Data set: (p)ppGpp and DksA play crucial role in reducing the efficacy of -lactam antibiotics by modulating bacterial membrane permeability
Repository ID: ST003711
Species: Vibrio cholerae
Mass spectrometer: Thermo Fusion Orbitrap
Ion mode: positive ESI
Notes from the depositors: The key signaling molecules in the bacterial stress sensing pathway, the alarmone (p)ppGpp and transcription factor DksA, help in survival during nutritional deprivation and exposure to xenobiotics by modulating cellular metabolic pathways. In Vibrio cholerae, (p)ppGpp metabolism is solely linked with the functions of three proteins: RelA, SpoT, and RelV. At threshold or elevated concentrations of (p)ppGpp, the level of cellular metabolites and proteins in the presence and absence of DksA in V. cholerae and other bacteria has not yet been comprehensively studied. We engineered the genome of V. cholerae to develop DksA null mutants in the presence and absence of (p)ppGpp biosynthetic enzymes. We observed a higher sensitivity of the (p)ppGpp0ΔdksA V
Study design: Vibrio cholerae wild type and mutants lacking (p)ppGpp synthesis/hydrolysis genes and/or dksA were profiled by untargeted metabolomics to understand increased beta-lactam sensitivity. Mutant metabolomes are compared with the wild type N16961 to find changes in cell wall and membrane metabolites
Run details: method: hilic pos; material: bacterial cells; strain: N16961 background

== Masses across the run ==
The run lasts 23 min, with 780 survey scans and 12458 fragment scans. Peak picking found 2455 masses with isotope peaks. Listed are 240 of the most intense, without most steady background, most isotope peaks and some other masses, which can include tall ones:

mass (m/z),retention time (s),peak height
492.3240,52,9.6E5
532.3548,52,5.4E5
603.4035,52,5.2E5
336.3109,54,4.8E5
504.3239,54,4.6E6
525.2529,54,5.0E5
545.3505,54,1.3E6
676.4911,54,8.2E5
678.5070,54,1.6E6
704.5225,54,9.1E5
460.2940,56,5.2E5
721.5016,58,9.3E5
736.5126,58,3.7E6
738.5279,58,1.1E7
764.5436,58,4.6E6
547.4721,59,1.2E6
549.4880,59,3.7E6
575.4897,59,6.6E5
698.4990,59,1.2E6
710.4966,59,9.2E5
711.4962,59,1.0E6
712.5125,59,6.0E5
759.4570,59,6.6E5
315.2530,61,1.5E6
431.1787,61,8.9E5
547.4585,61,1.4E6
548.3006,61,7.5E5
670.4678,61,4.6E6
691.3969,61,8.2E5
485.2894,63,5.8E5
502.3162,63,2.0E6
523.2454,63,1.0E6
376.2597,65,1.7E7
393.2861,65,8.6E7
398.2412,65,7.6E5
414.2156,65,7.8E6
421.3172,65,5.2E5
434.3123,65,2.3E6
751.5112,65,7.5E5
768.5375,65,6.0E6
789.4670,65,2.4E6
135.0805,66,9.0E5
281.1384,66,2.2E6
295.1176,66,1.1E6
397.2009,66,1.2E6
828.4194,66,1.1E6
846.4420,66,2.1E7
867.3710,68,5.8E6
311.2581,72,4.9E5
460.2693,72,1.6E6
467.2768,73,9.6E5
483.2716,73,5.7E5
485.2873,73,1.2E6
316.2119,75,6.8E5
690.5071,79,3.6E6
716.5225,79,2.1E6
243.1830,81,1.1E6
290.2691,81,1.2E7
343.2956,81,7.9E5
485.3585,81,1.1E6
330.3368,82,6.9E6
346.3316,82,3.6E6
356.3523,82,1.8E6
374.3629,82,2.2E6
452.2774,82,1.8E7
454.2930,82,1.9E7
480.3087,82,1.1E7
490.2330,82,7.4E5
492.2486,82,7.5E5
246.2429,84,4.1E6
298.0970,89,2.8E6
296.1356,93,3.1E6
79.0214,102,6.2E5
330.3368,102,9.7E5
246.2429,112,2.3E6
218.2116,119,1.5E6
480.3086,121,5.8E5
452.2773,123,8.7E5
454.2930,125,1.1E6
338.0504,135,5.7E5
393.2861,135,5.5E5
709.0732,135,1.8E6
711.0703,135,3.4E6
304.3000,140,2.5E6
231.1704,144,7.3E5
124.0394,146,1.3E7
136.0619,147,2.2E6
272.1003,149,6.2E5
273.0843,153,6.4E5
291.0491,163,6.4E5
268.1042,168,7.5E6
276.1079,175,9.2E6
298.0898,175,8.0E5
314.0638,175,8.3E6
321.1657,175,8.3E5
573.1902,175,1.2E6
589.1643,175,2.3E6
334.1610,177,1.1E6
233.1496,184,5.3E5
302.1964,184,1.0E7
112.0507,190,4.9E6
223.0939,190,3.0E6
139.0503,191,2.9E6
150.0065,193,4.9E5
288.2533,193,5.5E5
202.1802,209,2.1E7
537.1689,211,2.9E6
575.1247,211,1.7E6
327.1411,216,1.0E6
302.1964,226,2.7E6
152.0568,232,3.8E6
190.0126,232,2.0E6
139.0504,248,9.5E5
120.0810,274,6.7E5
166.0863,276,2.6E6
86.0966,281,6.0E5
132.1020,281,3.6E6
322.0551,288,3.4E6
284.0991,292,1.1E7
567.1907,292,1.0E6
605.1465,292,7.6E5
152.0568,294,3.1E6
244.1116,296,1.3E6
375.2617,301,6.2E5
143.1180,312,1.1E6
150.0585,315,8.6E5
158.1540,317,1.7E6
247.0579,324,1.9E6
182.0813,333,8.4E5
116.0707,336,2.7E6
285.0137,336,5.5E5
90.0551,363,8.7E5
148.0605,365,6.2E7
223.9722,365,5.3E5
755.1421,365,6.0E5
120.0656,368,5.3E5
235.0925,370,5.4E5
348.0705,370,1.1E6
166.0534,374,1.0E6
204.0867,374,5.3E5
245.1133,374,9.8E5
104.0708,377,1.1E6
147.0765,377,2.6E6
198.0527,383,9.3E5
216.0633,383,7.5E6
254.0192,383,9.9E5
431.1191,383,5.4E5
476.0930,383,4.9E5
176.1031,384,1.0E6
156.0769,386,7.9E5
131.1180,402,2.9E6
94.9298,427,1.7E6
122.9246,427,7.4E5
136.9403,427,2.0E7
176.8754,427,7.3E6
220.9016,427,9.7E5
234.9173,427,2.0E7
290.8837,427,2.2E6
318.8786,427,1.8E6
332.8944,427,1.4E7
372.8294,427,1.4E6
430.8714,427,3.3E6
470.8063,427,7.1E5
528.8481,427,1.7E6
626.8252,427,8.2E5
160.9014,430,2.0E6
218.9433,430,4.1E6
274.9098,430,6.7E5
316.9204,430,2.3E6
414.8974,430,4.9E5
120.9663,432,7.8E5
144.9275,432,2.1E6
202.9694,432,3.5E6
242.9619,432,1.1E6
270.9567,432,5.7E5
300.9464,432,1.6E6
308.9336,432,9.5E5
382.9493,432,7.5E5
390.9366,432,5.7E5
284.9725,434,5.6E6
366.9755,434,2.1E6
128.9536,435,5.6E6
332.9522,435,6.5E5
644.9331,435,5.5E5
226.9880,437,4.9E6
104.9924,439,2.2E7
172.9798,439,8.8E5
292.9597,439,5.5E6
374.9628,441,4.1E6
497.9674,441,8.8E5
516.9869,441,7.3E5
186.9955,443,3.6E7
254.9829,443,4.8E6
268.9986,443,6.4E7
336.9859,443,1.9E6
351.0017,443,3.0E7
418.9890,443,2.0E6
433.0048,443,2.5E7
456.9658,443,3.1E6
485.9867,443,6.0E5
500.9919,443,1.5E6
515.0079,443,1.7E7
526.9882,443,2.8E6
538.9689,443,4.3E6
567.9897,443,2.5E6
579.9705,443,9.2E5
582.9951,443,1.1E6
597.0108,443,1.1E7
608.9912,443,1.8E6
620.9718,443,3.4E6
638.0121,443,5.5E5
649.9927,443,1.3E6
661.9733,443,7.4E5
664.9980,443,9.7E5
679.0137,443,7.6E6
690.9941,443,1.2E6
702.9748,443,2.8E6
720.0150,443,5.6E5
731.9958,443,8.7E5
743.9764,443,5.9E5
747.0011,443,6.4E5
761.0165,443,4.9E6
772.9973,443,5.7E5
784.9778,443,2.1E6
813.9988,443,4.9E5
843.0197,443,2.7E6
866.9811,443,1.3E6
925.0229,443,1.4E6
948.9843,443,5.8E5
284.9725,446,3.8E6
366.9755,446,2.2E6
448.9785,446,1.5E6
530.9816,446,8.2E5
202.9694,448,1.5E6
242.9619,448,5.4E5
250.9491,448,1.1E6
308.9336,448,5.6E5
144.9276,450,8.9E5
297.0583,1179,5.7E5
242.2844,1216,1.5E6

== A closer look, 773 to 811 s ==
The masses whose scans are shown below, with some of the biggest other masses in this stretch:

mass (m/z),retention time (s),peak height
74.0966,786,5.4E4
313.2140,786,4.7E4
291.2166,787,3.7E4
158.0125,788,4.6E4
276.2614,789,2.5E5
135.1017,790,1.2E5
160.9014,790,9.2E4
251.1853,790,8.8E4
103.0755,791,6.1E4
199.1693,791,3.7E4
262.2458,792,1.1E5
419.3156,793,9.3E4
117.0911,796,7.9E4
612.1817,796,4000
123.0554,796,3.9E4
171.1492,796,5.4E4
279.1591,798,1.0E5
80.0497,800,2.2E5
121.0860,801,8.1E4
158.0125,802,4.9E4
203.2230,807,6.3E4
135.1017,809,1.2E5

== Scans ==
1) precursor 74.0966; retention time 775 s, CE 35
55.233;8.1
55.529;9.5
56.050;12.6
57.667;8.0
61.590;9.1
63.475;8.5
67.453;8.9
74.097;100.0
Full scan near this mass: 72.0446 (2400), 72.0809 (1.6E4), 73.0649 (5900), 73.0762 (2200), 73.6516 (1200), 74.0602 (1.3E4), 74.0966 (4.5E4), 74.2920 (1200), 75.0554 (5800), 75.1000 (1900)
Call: The ion is C4H12N+. This scan alone may not settle the call.

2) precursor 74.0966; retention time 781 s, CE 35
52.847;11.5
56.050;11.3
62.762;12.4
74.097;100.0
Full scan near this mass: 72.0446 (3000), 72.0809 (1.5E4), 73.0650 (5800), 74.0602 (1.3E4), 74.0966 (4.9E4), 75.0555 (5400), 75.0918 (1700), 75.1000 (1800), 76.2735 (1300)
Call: The ion is C4H12N+. This scan alone may not settle the call.

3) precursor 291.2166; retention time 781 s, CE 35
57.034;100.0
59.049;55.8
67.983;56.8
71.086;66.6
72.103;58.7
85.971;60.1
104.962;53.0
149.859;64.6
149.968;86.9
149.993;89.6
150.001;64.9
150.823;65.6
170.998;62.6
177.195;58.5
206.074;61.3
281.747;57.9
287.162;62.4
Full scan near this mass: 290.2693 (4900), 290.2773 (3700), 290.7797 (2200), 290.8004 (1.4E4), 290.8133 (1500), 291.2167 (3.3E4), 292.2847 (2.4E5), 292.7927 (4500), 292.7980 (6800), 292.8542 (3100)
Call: Assigned product ions: 71.086 C5H11+, 59.049 C3H7O+, 57.034 C3H5O+. Ion formula probably C15H31O5+. Some main peaks are unassigned, so the spectrum may be mixed.

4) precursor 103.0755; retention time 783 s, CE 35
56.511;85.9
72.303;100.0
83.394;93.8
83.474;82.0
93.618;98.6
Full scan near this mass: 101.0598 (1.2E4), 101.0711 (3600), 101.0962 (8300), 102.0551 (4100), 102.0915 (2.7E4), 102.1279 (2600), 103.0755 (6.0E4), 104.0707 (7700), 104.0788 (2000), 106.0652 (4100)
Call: Ion formula probably C5H11O2+. This scan alone may not settle the call. Some main peaks are unassigned, so the spectrum may be mixed.

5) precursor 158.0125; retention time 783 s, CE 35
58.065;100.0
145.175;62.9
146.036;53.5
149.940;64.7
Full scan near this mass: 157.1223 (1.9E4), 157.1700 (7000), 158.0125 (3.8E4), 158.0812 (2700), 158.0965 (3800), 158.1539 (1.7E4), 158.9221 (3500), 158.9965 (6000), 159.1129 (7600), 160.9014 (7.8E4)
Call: Reads as inorganic or metal-containing ion. This scan alone may not settle the call.

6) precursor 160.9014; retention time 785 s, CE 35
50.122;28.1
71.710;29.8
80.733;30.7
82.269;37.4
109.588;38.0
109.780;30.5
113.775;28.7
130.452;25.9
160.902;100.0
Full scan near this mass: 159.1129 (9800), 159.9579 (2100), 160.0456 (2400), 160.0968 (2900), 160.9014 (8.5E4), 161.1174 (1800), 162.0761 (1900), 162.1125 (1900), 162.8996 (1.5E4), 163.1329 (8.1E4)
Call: Reads as inorganic or metal-containing ion. This scan alone may not settle the call.

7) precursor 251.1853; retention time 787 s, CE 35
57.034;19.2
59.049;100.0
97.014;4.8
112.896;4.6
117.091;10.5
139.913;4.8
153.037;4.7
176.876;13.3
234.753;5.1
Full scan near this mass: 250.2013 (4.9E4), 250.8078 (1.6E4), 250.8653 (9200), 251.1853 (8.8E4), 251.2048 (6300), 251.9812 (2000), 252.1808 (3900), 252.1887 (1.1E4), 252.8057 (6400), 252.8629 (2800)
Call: Fragment formulas: 117.091 C6H13O2+, 59.049 C3H7O+, 57.034 C3H5O+. Tentatively Tetrapropylene glycol, CC(O)COC(C)COC(C)COC(C)CO (C12H26O5, [M+H]+).
Structure candidates for C12H26O5 [M+H]+, most likely first: Tetrapropylene glycol, CC(O)COC(C)COC(C)COC(C)CO 0.53; CC(O)COC(C)COCC(C)OCC(C)O 0.06; 1-[2-[2-(2-hydroxypropoxy)propoxy]propoxy]propan-2-ol, CC(O)COCC(C)OCC(C)OCC(C)O 0.05; CC(O)COCC(C)OC(C)COCC(C)O 0.05; 3-[3-[3-(3-hydroxypropoxy)propoxy]propoxy]propan-1-ol, OCCCOCCCOCCCOCCCO 0.05; not listed 0.26

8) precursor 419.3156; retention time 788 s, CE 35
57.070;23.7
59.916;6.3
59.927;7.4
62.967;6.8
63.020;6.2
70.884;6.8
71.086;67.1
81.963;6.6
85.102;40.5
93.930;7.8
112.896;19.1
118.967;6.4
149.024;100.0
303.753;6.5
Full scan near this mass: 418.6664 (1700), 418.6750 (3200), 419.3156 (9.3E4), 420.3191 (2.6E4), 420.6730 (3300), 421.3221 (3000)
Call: Tentative formulas, best first: C26H43O4+ 0.83. If right, neutral C26H42O4, [M+H]+. Assuming C26H43O4+: fragments: 149.024 C8H5O3+, 71.086 C5H11+. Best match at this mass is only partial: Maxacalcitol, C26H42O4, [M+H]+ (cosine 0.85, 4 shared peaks).

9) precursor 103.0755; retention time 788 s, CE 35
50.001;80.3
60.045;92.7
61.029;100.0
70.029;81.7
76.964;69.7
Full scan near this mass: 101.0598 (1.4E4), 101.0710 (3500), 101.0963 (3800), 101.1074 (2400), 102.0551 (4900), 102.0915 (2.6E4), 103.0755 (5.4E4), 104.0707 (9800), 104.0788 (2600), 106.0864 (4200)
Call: Mass differences fit C3H6 to 61.029. Ion C5H11O2+, likely [M+H]+ of C5H10O2; structure open. Some main peaks are unassigned, so the spectrum may be mixed.

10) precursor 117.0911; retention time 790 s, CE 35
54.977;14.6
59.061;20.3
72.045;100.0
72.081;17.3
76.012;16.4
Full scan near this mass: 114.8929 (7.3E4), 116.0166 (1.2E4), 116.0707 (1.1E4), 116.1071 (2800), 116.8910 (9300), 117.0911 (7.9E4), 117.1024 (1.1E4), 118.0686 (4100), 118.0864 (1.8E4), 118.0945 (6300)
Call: Ion C6H13O2+, likely [M+H]+ of C6H12O2; structure open. Some main peaks are unassigned, so the spectrum may be mixed.

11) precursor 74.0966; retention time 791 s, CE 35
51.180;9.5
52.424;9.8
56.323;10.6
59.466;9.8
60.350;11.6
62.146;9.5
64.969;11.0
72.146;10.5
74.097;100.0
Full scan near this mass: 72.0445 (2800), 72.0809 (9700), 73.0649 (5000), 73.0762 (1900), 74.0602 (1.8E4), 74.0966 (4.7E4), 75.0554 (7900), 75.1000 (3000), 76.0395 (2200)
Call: The ion is C4H12N+. This scan alone may not settle the call.

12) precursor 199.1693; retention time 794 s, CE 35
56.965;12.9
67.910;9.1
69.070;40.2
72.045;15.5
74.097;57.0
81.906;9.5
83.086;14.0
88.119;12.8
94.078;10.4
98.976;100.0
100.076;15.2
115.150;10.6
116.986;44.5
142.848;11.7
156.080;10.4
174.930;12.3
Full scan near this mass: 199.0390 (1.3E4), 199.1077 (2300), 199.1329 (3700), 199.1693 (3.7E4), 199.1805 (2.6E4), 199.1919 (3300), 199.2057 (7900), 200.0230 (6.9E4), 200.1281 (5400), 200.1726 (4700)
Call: Fragment formulas: 83.086 C6H11+, 69.070 C5H9+. Ion C12H23O2+, likely [M+H]+ of C12H22O2; structure open. Some main peaks are unassigned, so the spectrum may be mixed. The spectrum may be mixed.

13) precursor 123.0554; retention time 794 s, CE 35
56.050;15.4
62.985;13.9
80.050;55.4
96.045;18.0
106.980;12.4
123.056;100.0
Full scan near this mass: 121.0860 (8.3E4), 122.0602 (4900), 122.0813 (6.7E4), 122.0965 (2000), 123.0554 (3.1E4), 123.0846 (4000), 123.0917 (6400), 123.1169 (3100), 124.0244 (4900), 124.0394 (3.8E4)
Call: Mass differences fit HCN to 96.045, HNCO to 80.050. Fragments: 96.045 C5H6NO+, 80.050 C5H6N+. [M+H]+ of C6H6N2O; a weak lead is Isonicotinamide, NC(=O)c1ccncc1 or something close to it.

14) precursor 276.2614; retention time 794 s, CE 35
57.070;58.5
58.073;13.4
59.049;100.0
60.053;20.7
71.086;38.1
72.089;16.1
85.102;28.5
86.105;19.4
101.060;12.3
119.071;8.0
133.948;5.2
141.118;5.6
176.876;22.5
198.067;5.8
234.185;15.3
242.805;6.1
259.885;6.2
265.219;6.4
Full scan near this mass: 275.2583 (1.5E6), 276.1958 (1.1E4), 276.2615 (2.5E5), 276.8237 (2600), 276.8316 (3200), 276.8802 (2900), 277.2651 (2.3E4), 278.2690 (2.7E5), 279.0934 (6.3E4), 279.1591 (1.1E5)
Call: Ion C16H35O3+, likely [M+H]+ of C16H34O3; structure open. The selected precursor is its M+1 isotope peak.

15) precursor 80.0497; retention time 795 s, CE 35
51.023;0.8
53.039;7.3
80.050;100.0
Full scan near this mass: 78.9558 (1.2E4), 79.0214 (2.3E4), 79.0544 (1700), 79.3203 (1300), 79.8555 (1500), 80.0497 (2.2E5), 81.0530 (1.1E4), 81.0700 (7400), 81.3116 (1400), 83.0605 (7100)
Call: Mass differences fit HCN to 53.039. The ion is C5H6N+. Possibly formed in the source.

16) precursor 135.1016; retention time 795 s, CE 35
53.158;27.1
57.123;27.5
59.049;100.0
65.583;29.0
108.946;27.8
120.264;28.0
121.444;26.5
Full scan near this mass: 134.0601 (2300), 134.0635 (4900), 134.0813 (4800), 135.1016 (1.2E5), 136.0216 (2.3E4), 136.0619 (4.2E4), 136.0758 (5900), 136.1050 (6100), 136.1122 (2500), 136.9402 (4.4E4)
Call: The ion is C6H15O3+. This scan alone may not settle the call. Some main peaks are unassigned, so the spectrum may be mixed.

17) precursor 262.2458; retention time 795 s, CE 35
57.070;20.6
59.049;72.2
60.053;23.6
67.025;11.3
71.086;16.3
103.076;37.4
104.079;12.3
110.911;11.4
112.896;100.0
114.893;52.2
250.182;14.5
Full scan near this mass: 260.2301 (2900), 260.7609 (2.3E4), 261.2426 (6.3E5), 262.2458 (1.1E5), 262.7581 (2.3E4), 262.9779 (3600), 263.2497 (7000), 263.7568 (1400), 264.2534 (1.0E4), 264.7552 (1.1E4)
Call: The ion is C15H33O3+. The selected precursor is its M+1 isotope peak.

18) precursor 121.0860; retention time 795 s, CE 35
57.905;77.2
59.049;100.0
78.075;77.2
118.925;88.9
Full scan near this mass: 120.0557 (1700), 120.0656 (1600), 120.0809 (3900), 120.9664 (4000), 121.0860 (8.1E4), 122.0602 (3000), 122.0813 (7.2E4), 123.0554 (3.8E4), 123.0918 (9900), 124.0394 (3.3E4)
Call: Ion C5H13O3+, likely [M+H]+ of C5H12O3; structure open. Some main peaks are unassigned, so the spectrum may be mixed.

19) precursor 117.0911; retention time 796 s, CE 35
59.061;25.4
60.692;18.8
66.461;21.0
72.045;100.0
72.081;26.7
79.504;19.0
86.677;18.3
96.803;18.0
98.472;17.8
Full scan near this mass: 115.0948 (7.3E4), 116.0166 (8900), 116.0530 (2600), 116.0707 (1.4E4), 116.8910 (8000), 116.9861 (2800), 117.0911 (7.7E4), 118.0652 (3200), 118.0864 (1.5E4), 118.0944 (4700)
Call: Ion C6H13O2+, likely [M+H]+ of C6H12O2; structure open. Some main peaks are unassigned, so the spectrum may be mixed.

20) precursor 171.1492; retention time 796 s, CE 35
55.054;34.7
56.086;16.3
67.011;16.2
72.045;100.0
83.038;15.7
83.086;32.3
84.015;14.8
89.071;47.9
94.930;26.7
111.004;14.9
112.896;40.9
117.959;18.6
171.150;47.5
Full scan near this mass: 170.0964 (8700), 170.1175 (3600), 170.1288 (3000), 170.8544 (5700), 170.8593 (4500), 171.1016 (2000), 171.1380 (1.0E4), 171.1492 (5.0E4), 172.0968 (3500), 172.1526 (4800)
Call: Ion C9H19N2O+, likely [M+H]+ of C9H18N2O; structure open. This scan alone may not settle the call.
Structure candidates for C9H18N2O [M+H]+, most likely first: 3-Cyclohexyl-1,1-dimethylurea, CN(C)C(=O)NC1CCCCC1 0.47; not listed 0.53

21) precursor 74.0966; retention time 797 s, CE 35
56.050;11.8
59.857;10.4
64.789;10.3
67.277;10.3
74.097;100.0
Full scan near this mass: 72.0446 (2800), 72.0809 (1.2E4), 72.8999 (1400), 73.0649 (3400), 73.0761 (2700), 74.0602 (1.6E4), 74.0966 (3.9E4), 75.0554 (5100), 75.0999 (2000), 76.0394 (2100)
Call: The ion is C4H12N+. This scan alone may not settle the call.

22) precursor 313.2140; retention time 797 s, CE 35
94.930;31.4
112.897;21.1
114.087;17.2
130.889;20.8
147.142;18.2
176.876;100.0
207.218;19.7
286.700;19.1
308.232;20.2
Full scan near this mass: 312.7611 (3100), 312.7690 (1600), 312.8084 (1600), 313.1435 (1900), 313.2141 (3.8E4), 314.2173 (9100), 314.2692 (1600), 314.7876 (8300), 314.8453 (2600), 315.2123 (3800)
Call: The ion is C16H34KO3+. Another ion of the same compound would help confirm this. Some main peaks are unassigned, so the spectrum may be mixed.

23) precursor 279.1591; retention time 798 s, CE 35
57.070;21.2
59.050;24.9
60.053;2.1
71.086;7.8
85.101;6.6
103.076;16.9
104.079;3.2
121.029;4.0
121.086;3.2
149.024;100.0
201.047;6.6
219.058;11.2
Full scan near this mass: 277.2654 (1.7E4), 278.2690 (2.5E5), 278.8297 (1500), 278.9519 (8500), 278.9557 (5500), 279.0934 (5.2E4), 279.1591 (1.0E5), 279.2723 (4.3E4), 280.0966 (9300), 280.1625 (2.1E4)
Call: Assigned ions: 149.024 C8H5O3+, 103.076 C5H11O2+, 59.050 C3H7O+, 57.070 C4H9+. Ion C16H23O4+, likely [M+H]+ of C16H22O4; structure open. Likely class: Benzene and substituted derivatives. The spectrum may be mixed.

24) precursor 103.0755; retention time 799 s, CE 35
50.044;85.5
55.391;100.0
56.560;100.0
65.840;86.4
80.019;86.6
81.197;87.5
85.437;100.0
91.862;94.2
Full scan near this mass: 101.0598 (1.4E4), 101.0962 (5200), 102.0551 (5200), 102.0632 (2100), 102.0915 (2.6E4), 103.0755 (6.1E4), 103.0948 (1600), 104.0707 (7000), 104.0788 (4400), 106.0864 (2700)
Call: Ion C5H11O2+, likely [M+H]+ of C5H10O2; structure open. Some main peaks are unassigned, so the spectrum may be mixed.

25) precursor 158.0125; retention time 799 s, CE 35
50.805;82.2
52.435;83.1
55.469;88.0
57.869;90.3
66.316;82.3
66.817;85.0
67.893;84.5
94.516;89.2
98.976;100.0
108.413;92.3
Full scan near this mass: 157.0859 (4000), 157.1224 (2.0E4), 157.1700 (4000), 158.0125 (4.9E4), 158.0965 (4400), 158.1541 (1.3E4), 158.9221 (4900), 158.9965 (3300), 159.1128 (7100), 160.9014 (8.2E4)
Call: Reads as inorganic or metal-containing ion. This scan alone may not settle the call.

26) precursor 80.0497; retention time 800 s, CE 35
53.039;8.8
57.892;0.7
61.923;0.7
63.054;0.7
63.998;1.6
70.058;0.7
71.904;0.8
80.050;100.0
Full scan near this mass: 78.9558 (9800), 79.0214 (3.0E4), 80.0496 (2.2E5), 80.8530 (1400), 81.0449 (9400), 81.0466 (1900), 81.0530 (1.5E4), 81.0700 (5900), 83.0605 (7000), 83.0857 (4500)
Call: Mass differences fit HCN to 53.039. The ion is C5H6N+. This scan alone may not settle the call.

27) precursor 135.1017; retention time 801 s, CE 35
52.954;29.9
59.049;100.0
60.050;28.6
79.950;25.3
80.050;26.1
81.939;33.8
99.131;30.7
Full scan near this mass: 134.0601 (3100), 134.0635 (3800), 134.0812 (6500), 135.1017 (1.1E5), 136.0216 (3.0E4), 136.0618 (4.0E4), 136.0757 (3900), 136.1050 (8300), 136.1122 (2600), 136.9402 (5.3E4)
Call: Ion C6H15O3+, likely [M+H]+ of C6H14O3; structure open. Some main peaks are unassigned, so the spectrum may be mixed.

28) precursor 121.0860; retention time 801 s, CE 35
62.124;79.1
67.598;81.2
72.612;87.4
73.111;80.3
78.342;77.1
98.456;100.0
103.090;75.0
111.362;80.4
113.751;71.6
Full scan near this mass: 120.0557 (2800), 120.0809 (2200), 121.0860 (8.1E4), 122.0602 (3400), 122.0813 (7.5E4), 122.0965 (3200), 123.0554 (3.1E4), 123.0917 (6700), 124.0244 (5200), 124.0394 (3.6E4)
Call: The ion is C5H13O3+. This scan alone may not settle the call. Some main peaks are unassigned, so the spectrum may be mixed.

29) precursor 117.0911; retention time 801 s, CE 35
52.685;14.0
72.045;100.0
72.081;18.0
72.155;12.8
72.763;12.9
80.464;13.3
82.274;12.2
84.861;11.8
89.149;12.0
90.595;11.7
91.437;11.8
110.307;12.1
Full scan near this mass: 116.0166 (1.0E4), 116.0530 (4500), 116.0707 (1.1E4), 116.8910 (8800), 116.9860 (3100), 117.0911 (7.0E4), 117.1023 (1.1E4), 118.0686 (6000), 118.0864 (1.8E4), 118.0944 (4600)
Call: Ion C6H13O2+, likely [M+H]+ of C6H12O2; structure open. Some main peaks are unassigned, so the spectrum may be mixed.

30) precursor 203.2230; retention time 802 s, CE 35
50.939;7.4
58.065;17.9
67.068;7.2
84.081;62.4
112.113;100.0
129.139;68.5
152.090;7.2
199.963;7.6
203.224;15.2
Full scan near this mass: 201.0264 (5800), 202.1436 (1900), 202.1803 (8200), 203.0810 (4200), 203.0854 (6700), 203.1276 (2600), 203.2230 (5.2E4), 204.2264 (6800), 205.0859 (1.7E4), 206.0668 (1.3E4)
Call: Assigned ions: 129.139 C7H17N2+, 84.081 C5H10N+, 58.065 C3H8N+. [M+H]+ of C10H26N4: Spermine, NCCCNCCCCNCCCN. Likely class: Organonitrogen compounds.
Structure candidates for C10H26N4 [M+H]+, most likely first: Spermine, NCCCNCCCCNCCCN 0.91; not listed 0.09

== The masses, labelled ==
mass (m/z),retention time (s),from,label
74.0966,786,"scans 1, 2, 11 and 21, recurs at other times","probably C4H12N+ (perhaps background, or a peak's tail)"
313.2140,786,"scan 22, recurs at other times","probably C16H34KO3+ (the spectrum may be mixed) (perhaps background, or a peak's tail)"
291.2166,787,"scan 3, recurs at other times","tentatively C15H31O5+ (the spectrum may be mixed) (perhaps background, or a peak's tail)"
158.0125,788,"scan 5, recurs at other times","probably an inorganic or metal-containing ion (perhaps background, or a peak's tail)"
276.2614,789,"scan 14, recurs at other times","perhaps an isotope peak of C16H35O3+ (perhaps background, or a peak's tail)"
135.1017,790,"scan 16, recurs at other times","probably C6H15O3+ (the spectrum may be mixed) (perhaps background, or a peak's tail)"
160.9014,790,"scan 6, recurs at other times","probably an inorganic or metal-containing ion (perhaps background, or a peak's tail)"
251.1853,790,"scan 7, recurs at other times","tentatively Tetrapropylene glycol, C12H26O5 [M+H]+, usually a lab contaminant (perhaps background, or a peak's tail)"
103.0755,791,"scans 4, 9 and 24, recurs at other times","probably C5H10O2 [M+H]+ (the spectrum may be mixed) (perhaps background, or a peak's tail)"
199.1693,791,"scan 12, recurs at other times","probably C12H22O2 [M+H]+ (the spectrum may be mixed) (perhaps background, or a peak's tail)"
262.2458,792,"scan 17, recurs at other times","perhaps an isotope peak of C15H33O3+ (perhaps background, or a peak's tail)"
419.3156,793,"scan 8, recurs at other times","unlabelled (perhaps background, or a peak's tail)"
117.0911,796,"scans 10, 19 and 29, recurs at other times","probably C6H12O2 [M+H]+ (the spectrum may be mixed) (perhaps background, or a peak's tail)"
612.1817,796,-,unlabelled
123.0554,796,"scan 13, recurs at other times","tentatively Isonicotinamide or an isomer, C6H6N2O [M+H]+ (perhaps background, or a peak's tail)"
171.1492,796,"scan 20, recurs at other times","probably C9H18N2O [M+H]+ (perhaps background, or a peak's tail)"
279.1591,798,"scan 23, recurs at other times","probably C16H22O4 [M+H]+ (the spectrum may be mixed) (perhaps background, or a peak's tail)"
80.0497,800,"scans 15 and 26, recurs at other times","C5H6N+ (perhaps background, or a peak's tail)"
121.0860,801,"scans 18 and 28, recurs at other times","probably C5H12O3 [M+H]+ (the spectrum may be mixed) (perhaps background, or a peak's tail)"
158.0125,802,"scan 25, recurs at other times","probably an inorganic or metal-containing ion (perhaps background, or a peak's tail)"
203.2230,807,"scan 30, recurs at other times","Spermine, C10H26N4 [M+H]+ (perhaps background, or a peak's tail)"
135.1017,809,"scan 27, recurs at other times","probably C6H14O3 [M+H]+ (the spectrum may be mixed) (perhaps background, or a peak's tail)"